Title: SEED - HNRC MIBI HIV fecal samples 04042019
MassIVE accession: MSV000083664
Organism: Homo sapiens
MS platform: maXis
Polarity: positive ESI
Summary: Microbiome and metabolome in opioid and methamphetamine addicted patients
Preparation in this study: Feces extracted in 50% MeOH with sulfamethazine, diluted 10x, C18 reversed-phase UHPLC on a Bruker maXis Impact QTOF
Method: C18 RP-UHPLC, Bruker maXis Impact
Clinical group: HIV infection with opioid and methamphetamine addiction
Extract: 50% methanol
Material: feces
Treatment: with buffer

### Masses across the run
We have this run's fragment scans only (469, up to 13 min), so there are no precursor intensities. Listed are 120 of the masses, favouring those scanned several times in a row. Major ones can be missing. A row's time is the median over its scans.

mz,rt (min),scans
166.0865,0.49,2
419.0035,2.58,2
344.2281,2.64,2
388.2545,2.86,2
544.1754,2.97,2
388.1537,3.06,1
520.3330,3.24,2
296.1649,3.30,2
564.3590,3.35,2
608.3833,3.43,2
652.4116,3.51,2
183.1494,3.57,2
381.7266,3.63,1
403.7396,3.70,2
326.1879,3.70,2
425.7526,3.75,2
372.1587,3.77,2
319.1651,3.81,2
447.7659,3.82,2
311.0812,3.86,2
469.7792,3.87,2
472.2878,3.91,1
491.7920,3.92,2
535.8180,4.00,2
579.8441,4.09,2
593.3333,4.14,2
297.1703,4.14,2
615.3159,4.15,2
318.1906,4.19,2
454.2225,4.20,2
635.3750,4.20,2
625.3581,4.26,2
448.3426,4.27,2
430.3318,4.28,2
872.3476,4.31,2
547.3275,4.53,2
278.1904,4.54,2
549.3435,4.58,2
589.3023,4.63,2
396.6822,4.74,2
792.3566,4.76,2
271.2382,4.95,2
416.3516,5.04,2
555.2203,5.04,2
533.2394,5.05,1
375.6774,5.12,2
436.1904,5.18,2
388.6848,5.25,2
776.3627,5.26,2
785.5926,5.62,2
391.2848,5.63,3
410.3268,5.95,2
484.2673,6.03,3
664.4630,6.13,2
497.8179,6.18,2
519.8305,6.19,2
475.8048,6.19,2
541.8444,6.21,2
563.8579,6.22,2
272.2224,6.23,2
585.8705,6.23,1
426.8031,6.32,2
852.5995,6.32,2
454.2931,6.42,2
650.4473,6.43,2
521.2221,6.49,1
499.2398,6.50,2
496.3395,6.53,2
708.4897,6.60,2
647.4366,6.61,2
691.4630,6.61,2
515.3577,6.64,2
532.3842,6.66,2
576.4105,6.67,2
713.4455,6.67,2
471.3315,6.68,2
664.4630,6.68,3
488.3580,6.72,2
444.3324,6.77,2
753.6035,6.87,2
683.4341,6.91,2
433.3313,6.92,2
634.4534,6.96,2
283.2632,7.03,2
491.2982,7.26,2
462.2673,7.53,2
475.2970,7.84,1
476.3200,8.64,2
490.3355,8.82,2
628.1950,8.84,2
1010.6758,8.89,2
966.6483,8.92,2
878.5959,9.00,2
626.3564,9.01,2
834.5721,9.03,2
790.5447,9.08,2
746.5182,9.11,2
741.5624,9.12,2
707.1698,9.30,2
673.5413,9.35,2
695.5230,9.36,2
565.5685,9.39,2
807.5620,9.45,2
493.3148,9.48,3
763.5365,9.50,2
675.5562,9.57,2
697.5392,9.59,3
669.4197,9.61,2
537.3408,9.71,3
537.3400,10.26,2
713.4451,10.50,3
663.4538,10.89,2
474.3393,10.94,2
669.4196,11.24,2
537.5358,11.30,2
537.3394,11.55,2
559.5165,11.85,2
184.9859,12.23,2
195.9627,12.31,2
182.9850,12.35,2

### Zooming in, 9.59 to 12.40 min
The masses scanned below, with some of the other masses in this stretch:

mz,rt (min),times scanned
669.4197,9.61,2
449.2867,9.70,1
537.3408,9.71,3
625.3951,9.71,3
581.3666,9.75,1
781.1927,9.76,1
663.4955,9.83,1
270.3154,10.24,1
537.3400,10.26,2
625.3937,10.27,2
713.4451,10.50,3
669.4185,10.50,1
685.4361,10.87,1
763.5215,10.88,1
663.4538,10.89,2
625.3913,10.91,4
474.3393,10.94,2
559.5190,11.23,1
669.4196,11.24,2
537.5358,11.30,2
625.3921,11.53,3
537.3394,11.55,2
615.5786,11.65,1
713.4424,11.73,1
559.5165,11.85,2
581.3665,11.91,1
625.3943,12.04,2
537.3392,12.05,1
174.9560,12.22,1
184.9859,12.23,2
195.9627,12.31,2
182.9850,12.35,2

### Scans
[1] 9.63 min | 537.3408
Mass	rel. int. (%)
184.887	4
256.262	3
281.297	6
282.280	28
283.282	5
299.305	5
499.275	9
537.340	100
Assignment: Best ion formula, uncertain: C28H50NaO8+. This ion alone may not settle the call.

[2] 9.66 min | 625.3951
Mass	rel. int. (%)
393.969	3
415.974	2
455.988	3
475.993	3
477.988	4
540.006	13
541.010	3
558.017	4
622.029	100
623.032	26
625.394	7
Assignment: Best ion formula, uncertain: C34H57O10+. The call may need more than this one scan. Much of the strong signal is not assigned to this ion.

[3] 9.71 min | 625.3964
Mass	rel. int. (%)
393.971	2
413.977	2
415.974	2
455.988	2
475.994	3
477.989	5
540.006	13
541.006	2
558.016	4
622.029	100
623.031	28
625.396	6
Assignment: Best ion formula, uncertain: C34H57O10+. The call may need more than this one scan. Much of the strong signal is not assigned to this ion.

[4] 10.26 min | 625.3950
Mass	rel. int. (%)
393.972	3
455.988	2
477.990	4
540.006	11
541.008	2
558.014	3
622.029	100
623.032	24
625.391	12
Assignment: Best ion formula, uncertain: C34H57O10+. The call may need more than this one scan. Much of the strong signal is not assigned to this ion.

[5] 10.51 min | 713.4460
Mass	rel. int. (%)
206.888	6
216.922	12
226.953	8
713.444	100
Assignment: Best ion formula, uncertain: C36H66NaO12+. This ion alone may not settle the call.

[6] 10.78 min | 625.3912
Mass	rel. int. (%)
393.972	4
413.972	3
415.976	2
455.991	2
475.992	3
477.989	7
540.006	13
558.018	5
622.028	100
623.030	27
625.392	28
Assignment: Composition C32H58NaO10+; not identified further. This ion alone may not settle the call. Much of the strong signal is not assigned to this ion.

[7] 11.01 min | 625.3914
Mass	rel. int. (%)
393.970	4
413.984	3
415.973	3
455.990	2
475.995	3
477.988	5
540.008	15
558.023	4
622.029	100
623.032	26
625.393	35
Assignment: Composition C32H58NaO10+; not identified further. This ion alone may not settle the call. Much of the strong signal is not assigned to this ion.

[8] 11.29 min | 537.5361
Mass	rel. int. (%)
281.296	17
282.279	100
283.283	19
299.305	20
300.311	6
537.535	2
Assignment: Tentatively N-[2-(hexadecanoylamino)ethyl]hexadecanamide, CCCCCCCCCCCCCCCC(=O)NCCNC(=O)CCCCCCCCCCCCCCC or a related isomer (C34H68N2O2, [M+H]+). Class: Fatty Acyls.
Peak assignments: 281.296 C18H37N2+; 282.279 C18H36NO+; 299.305 C18H39N2O+; 537.535 C34H69N2O2+ precursor

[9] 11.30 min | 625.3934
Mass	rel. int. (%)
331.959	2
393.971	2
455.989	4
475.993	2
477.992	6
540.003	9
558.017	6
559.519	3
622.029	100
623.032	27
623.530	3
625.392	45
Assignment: Best ion formula, uncertain: C32H58NaO10+. This ion alone may not settle the call. Much of the strong signal is not assigned to this ion.

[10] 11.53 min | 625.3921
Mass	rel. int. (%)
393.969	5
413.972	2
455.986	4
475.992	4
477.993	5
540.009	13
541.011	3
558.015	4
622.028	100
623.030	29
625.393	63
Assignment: Composition C32H58NaO10+; not identified further. This ion alone may not settle the call. Much of the strong signal is not assigned to this ion.

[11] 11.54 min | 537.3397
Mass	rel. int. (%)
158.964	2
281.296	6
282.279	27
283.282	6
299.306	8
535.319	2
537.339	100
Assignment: Composition C28H50NaO8+; not identified further. This ion alone may not settle the call.

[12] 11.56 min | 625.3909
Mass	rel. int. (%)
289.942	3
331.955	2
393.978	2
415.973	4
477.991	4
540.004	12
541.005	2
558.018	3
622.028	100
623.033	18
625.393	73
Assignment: Best ion formula, uncertain: C32H58NaO10+. This ion alone may not settle the call. Much of the strong signal is not assigned to this ion.

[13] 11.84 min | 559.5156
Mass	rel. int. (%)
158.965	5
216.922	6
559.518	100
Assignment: Reads as inorganic or metal-containing ion. This scan alone may not settle the call.

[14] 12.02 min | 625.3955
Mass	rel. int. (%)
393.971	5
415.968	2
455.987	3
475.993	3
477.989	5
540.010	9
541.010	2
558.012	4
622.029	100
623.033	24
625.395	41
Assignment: Best ion formula, uncertain: C34H57O10+. The call may need more than this one scan. Much of the strong signal is not assigned to this ion.

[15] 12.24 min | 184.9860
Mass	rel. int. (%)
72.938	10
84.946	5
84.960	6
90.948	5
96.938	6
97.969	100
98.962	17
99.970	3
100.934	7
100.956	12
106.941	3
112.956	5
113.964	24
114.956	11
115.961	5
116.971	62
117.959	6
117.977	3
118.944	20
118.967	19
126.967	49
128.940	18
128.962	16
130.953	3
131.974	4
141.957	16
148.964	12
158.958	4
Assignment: Reads as inorganic or metal-containing ion.

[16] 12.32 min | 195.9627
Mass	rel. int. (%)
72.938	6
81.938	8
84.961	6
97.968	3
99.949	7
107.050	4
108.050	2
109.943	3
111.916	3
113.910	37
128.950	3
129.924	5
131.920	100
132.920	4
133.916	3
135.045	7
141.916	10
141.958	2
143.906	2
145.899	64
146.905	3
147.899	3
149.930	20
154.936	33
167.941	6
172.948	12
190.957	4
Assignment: Reads as inorganic or metal-containing ion.

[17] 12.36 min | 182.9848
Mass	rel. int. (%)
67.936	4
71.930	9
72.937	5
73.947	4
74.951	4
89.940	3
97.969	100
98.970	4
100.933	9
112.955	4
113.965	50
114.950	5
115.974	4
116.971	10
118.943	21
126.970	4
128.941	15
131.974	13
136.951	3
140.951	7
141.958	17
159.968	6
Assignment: Reads as inorganic or metal-containing ion.

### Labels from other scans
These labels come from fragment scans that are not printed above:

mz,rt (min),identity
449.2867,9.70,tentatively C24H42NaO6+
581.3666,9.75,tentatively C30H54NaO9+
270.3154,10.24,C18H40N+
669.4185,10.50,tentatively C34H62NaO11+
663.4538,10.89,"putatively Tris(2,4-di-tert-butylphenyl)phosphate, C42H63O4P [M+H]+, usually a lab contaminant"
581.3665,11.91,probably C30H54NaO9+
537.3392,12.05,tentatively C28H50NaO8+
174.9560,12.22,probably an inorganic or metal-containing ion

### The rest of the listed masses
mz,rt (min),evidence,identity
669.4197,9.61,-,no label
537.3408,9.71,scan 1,tentatively C28H50NaO8+
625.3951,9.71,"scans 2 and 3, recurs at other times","tentatively C34H57O10+ (the spectrum may be mixed) (perhaps background, or a peak's tail)"
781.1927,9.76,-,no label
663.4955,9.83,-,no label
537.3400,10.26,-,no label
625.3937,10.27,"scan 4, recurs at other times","tentatively C34H57O10+ (the spectrum may be mixed) (perhaps background, or a peak's tail)"
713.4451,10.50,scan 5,tentatively C36H66NaO12+
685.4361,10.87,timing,"probably [M+Na]+ of the molecule that gives 663.4538 (putatively Tris(2,4-di-tert-butylphenyl)phosphate), usually a lab contaminant"
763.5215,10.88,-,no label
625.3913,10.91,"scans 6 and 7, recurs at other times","probably C32H58NaO10+ (the spectrum may be mixed) (perhaps background, or a peak's tail)"
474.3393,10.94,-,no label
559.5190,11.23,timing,"probably [M+Na]+ of the molecule that gives 537.5358 (tentatively N-[2-(hexadecanoylamino)ethyl]hexadecanamide or an isomer), usually a lab contaminant"
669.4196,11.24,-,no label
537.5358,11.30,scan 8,"tentatively N-[2-(hexadecanoylamino)ethyl]hexadecanamide or an isomer, C34H68N2O2 [M+H]+, usually a lab contaminant"
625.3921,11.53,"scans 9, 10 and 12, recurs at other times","tentatively C32H58NaO10+ (the spectrum may be mixed) (perhaps background, or a peak's tail)"
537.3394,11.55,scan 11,probably C28H50NaO8+
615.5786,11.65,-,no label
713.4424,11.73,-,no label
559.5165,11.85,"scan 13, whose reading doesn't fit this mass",no label
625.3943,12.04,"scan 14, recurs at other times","tentatively C34H57O10+ (the spectrum may be mixed) (perhaps background, or a peak's tail)"
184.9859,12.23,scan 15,probably an inorganic or metal-containing ion
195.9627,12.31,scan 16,probably an inorganic or metal-containing ion
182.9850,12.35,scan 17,probably an inorganic or metal-containing ion

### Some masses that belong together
- At 10.89 min, 2 masses probably come from one molecule, putatively Tris(2,4-di-tert-butylphenyl)phosphate (C42H63O4P), usually a lab contaminant: 663.4538 [M+H]+ and 685.4361 [M+Na]+.
- At 11.30 min, 2 masses probably come from one molecule, tentatively N-[2-(hexadecanoylamino)ethyl]hexadecanamide or an isomer (C34H68N2O2), usually a lab contaminant: 537.5358 [M+H]+ and 559.5190 [M+Na]+.